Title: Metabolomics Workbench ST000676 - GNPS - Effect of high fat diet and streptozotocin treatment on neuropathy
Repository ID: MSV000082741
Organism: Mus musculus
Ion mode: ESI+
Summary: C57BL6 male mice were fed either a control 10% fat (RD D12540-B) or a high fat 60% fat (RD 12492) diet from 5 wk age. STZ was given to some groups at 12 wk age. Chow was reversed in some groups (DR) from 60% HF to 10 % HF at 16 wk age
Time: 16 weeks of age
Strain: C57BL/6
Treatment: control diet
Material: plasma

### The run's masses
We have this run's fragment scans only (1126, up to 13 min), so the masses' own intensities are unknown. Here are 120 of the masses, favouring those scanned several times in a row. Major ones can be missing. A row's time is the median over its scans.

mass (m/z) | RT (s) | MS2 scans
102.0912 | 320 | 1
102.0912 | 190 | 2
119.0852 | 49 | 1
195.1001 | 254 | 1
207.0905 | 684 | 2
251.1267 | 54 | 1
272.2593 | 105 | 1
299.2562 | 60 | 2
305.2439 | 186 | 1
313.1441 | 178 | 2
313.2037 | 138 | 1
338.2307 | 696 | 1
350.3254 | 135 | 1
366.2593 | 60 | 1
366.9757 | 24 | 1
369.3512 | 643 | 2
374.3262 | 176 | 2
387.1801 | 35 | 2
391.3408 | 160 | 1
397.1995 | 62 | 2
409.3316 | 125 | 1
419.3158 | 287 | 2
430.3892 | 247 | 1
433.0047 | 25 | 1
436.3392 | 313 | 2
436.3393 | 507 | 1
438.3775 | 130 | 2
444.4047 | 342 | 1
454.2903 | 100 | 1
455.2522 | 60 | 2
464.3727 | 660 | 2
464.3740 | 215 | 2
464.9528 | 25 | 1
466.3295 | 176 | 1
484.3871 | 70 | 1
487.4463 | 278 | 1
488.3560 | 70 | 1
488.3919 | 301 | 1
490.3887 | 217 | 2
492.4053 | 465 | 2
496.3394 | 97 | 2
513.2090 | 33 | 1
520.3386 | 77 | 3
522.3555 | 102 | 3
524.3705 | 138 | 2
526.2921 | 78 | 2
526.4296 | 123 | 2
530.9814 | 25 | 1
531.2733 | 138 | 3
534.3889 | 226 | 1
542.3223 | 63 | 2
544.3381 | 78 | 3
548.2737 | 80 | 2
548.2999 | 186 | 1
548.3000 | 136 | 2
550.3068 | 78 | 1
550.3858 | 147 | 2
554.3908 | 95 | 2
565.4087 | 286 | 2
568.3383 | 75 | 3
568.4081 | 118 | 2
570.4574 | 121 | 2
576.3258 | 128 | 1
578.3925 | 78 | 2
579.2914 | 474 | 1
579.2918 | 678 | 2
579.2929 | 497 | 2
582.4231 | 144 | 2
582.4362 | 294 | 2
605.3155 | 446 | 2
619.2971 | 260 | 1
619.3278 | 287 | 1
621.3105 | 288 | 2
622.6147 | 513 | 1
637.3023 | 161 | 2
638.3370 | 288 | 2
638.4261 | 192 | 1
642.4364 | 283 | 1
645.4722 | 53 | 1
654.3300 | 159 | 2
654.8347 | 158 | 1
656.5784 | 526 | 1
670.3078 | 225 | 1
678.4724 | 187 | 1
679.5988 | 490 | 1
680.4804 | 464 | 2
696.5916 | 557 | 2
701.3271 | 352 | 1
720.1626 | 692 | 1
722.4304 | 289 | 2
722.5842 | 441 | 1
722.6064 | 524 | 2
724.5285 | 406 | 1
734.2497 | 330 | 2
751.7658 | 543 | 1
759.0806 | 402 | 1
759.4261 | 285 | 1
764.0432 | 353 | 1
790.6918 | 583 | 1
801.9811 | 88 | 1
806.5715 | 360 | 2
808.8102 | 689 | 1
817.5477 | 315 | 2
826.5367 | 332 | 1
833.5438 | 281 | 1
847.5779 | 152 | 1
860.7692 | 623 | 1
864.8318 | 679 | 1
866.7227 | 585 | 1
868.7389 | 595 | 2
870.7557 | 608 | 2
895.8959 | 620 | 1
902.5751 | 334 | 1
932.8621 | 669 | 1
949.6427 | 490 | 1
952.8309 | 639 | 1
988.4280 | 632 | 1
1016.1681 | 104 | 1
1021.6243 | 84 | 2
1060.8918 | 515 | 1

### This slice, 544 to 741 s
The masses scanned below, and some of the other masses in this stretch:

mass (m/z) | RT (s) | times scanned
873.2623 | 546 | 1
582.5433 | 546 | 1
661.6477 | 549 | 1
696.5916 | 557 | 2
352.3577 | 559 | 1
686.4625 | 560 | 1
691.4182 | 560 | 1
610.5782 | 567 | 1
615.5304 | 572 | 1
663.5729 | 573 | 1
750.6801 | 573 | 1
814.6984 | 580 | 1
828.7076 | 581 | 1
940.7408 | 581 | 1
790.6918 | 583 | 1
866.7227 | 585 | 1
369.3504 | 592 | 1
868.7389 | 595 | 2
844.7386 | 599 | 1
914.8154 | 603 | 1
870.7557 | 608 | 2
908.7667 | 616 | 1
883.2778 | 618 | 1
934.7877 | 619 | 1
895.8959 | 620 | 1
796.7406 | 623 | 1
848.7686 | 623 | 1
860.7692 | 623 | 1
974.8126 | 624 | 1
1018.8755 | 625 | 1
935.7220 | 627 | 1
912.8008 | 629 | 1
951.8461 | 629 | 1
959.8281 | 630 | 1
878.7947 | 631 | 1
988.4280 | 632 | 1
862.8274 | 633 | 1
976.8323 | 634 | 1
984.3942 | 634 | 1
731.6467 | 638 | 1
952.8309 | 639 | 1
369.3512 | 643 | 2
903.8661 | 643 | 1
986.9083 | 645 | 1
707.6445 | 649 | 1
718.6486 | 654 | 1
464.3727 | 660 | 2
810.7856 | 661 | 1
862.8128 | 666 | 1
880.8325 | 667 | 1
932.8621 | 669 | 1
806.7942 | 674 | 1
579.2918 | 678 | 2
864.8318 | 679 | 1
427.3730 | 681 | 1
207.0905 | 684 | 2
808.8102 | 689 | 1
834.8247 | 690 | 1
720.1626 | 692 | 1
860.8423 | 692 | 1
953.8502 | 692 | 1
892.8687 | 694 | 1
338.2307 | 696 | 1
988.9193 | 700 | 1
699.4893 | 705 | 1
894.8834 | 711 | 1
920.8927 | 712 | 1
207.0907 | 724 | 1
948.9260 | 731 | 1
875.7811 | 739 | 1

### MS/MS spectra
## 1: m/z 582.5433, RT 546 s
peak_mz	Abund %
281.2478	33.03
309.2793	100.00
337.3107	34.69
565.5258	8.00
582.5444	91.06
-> Likely formula C36H68O4 ([M+NH4]+, ion C36H72NO4+).
Peak assignments:
  281.2478 = C18H33O2+
  309.2793 = C20H37O2+
  337.3107 = C22H41O2+
  582.5444 = precursor

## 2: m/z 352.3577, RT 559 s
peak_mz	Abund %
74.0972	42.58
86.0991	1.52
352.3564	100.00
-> Low-mass fragments fit 74.0972 C4H12N+. Tentative formulas, best first: C23H46NO+, score 0.79. If right, neutral C23H45NO, [M+H]+. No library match.

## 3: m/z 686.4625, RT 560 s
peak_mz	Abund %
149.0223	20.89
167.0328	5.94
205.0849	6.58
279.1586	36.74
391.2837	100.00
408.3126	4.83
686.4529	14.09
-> The ion is C40H64NO8+. This ion alone may not settle the call.
Peak assignments:
  149.0223 = C8H5O3+
  167.0328 = C8H7O4+
  205.0849 = C12H13O3+
  279.1586 = C16H23O4+
  391.2837 = C24H39O4+
  408.3126 = C24H42NO4+

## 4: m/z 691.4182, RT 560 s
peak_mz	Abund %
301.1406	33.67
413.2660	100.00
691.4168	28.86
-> The ion is C40H60NaO8+.
Peak assignments:
  301.1406 = C16H22NaO4+
  691.4168 = precursor

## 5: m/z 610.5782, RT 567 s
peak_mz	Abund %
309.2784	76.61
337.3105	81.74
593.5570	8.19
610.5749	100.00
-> Tentative composition C38H76NO4+.
Peak assignments:
  309.2784 = C20H37O2+
  337.3105 = C22H41O2+
  610.5749 = precursor

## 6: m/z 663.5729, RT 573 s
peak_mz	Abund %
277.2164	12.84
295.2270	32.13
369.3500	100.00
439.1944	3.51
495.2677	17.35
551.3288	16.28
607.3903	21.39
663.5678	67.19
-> Likely formula C45H74O3 ([M+H]+, ion C45H75O3+). Likely class: Steroids and steroid derivatives.
Peak assignments:
  277.2164 = C18H29O2+
  295.2270 = C18H31O3+
  369.3500 = C27H45+
  663.5678 = precursor

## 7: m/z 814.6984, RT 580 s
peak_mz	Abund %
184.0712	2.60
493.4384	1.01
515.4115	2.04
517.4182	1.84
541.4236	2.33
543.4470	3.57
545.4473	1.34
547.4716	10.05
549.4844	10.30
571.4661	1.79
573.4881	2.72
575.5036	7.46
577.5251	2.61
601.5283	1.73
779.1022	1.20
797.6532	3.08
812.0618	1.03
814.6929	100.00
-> The ion is C51H92NO6+.
Peak assignments:
  493.4384 = C35H57O+
  515.4115 = C33H55O4+
  541.4236 = C35H57O4+
  547.4716 = C35H63O4+
  549.4844 = C35H65O4+
  573.4881 = C37H65O4+
  575.5036 = C37H67O4+
  814.6929 = precursor

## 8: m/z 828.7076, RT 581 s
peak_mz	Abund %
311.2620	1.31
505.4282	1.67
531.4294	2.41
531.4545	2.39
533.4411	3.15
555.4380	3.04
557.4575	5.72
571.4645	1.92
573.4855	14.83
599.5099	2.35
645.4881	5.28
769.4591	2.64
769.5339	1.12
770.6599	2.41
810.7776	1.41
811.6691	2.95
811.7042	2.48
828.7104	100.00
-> The ion is C52H94NO6+. Likely class: Glycerolipids.
Peak assignments:
  531.4294 = C33H57NO4+•
  533.4411 = C33H59NO4+•
  555.4380 = C36H59O4+
  557.4575 = C36H61O4+
  573.4855 = C37H65O4+
  811.7042 = C52H93NO5+•
  828.7104 = precursor

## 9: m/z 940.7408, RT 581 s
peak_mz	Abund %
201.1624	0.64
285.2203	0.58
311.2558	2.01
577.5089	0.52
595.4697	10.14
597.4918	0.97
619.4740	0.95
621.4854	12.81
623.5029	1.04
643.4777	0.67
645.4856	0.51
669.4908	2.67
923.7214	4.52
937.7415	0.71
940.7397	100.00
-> Level 3: TG 58:12 | C61H94O6 | [M+NH4]+.
Peak assignments:
  201.1624 = C15H21+
  285.2203 = C20H29O+
  595.4697 = C39H63O4+
  619.4740 = C41H63O4+
  621.4854 = C41H65O4+
  623.5029 = C41H67O4+
  669.4908 = C45H65O4+
  940.7397 = precursor

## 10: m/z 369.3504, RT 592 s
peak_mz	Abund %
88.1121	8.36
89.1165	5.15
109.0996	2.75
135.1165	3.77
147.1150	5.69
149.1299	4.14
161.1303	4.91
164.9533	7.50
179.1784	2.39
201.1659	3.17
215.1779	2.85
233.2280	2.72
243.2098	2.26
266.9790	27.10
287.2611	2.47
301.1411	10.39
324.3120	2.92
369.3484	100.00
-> Low-mass fragments fit 135.1165 C10H15+, 88.1121 C5H14N+. No confident formula. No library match.

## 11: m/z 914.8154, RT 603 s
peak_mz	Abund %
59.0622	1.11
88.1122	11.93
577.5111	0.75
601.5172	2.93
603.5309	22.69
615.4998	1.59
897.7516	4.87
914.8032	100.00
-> The ion is C58H108NO6+. Likely class: Glycerolipids.
Peak assignments:
  601.5172 = C39H69O4+
  603.5309 = C39H71O4+
  615.4998 = C39H67O5+

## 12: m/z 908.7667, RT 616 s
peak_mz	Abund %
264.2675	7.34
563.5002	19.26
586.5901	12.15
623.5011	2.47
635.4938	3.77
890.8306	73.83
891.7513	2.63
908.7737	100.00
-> The ion is C58H102NO6+.

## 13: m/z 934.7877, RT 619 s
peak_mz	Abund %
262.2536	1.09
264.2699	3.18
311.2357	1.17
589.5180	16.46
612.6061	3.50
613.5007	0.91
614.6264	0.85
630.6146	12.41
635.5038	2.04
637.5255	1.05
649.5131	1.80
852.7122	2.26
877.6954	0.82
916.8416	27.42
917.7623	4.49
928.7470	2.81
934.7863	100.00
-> The ion is C60H104NO6+. Likely class: Glycerolipids.
Peak assignments:
  264.2699 = C18H34N+
  311.2357 = C22H31O+
  589.5180 = C38H69O4+
  612.6061 = C42H78NO+
  630.6146 = C42H80NO2+
  635.5038 = C42H67O4+
  852.7122 = C54H94NO6+ (C6H10 lost)
  917.7623 = C60H101O6+ (NH3 lost)
  934.7863 = precursor

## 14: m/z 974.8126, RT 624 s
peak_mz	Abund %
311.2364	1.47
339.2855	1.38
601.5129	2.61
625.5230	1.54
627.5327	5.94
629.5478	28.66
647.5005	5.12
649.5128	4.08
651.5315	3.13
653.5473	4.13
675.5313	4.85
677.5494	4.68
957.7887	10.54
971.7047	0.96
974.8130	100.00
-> Lipid: TG 60:9 (C63H104O6, [M+NH4]+).
Peak assignments:
  311.2364 = C22H31O+
  627.5327 = C41H71O4+
  629.5478 = C41H73O4+
  647.5005 = C43H67O4+
  651.5315 = C43H71O4+
  653.5473 = C43H73O4+
  675.5313 = C45H71O4+
  677.5494 = C45H73O4+
  957.7887 = C63H105O6+ (NH3 lost)
  974.8130 = precursor

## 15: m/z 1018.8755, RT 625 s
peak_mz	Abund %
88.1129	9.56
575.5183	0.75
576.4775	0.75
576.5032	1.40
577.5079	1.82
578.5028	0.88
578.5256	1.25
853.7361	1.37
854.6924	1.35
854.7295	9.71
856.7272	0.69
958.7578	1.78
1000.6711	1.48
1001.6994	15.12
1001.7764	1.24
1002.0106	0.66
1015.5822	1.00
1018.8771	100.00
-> Tentative composition C64H117NNaO6+. This ion alone may not settle the call.
Peak assignments:
  88.1129 = C5H14N+
  576.4775 = C37H63NNaO2+
  577.5079 = C36H67NO4+•
  854.7295 = C53H99NaO6+•
  1018.8771 = precursor

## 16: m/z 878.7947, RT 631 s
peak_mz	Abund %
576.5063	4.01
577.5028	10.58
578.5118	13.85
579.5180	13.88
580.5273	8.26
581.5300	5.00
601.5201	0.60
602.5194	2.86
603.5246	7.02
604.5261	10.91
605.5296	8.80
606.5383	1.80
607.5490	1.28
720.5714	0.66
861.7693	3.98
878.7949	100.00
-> Tentative composition C55H106NO6+. What was isolated is the M+2 isotope of that ion.

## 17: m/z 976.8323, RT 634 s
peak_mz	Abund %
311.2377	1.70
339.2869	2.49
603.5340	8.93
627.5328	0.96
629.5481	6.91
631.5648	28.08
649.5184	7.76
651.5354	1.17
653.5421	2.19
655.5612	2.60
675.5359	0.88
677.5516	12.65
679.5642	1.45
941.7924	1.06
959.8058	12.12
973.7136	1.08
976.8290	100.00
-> Level 3: TG 60:8 | C63H106O6 | [M+NH4]+.
Peak assignments:
  311.2377 = C22H31O+
  603.5340 = C39H71O4+
  629.5481 = C41H73O4+
  631.5648 = C41H75O4+
  649.5184 = C43H69O4+
  651.5354 = C43H71O4+
  677.5516 = C45H73O4+
  679.5642 = C45H75O4+
  959.8058 = C63H107O6+ (NH3 lost)
  976.8290 = precursor

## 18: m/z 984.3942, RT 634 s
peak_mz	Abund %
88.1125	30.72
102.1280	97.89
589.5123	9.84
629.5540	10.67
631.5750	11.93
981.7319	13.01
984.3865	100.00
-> Low-mass fragments fit 102.1280 C6H16N+, 88.1125 C5H14N+. No confident formula. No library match.

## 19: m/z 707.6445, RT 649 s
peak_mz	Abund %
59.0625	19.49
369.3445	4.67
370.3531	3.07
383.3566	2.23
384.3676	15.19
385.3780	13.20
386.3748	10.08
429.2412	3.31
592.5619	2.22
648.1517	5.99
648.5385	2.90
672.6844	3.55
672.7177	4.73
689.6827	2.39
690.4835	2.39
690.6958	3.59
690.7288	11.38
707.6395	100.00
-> Tentative composition C47H83N2O2+. This ion alone may not settle the call.

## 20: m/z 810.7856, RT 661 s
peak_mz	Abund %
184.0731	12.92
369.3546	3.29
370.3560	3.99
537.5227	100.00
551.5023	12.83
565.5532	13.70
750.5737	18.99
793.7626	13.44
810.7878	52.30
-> Tentative composition C51H104NO5+.
Peak assignments:
  537.5227 = C35H69O3+
  565.5532 = C37H73O3+
  793.7626 = C51H101O5+ (NH3 lost)
  810.7878 = precursor

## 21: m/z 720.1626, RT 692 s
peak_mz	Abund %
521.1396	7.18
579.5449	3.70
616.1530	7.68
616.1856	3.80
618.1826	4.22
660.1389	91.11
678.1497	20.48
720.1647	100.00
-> Precursor loses C2H2O to 678.1497, C2H4O2 to 660.1389. No confident formula. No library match.

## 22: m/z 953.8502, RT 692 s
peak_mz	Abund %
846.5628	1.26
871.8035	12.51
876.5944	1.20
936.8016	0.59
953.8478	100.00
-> Tentative composition C60H114NaO6+.
Peak assignments:
  871.8035 = C55H108NaO5+ (C5H6O lost)
  953.8478 = precursor

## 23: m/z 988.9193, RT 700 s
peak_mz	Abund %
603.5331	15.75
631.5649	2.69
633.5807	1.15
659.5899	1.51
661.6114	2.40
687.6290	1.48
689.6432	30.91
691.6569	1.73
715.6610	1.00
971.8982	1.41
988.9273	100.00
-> Tentative composition C63H122NO6+.
Peak assignments:
  603.5331 = C39H71O4+
  631.5649 = C41H75O4+
  661.6114 = C43H81O4+
  687.6290 = C45H83O4+
  689.6432 = C45H85O4+
  691.6569 = C45H87O4+
  971.8982 = C63H119O6+ (NH3 lost)
  988.9273 = precursor

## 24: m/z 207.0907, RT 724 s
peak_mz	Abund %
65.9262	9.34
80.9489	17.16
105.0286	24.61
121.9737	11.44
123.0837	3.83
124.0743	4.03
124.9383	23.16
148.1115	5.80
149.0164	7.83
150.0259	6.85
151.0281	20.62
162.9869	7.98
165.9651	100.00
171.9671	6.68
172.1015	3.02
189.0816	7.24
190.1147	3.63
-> Likely calcium adduct ion: CaC8H18NONa+.

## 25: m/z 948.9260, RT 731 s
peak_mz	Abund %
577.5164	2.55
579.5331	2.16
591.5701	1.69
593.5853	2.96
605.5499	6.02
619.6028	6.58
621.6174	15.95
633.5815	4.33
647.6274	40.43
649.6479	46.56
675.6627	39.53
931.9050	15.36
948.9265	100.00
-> Tentative composition C61H122NO5+.
Peak assignments:
  579.5331 = C37H71O4+
  593.5853 = C39H77O3+
  619.6028 = C41H79O3+
  621.6174 = C41H81O3+
  649.6479 = C43H85O3+
  675.6627 = C45H87O3+
  931.9050 = C61H119O5+ (NH3 lost)
  948.9265 = precursor

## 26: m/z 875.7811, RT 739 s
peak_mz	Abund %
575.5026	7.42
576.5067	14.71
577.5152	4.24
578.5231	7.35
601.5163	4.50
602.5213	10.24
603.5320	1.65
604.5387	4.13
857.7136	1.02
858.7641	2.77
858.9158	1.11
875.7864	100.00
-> Level 4: C54H99NO6 | [M+NH4]+.

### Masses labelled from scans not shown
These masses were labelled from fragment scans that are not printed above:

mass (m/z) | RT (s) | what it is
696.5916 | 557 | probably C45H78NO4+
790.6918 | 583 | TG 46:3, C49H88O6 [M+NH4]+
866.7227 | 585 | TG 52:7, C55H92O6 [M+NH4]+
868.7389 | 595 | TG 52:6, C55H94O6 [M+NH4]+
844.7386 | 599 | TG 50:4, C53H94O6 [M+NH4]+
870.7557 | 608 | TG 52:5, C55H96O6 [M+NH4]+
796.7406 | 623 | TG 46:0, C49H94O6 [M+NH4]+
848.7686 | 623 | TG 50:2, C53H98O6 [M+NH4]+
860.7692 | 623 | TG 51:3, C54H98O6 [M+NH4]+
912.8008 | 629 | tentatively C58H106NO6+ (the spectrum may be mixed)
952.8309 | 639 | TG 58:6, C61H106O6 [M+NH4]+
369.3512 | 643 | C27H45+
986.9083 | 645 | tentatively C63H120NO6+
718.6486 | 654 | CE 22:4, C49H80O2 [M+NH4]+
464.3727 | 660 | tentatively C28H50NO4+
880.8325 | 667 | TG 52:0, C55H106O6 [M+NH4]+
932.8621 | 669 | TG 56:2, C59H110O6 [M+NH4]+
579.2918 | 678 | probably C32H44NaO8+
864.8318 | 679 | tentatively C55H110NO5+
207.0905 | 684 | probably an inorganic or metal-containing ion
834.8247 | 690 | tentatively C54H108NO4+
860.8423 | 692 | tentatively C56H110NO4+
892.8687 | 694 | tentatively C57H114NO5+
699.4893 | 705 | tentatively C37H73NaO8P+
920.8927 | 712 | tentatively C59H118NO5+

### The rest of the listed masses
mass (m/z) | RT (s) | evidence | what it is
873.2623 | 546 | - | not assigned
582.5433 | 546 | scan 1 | probably C36H68O4 [M+NH4]+
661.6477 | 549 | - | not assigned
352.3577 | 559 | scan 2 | not assigned
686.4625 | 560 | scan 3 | probably C40H64NO8+
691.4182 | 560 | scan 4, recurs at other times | C40H60NaO8+ (perhaps background, or a peak's tail)
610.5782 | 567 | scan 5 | tentatively C38H76NO4+
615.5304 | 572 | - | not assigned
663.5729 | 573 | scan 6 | probably C45H74O3 [M+H]+
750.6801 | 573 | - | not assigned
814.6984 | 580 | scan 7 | C51H92NO6+
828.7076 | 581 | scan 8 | C52H94NO6+
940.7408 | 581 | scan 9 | TG 58:12, C61H94O6 [M+NH4]+
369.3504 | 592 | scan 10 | not assigned
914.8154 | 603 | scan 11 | C58H108NO6+
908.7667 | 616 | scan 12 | probably C58H102NO6+
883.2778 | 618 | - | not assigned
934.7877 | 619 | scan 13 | C60H104NO6+
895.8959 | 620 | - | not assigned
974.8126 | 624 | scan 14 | TG 60:9, C63H104O6 [M+NH4]+
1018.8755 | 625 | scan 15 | tentatively C64H117NNaO6+
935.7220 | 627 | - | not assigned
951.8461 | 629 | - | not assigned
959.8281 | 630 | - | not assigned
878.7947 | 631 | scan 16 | perhaps an isotope peak of C55H106NO6+
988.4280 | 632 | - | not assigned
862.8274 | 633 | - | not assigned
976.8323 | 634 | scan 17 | TG 60:8, C63H106O6 [M+NH4]+
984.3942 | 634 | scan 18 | not assigned
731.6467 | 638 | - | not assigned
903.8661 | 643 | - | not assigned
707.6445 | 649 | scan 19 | tentatively C47H83N2O2+
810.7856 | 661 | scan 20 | tentatively C51H104NO5+
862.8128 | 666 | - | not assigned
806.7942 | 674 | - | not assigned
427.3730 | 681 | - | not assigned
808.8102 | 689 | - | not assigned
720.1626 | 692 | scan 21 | not assigned
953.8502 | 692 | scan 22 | tentatively C60H114NaO6+
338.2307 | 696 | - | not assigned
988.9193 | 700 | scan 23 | tentatively C63H122NO6+
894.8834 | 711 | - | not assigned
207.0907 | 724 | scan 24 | probably a calcium adduct ion
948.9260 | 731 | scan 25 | tentatively C61H122NO5+
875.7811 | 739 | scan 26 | probably C54H99NO6 [M+NH4]+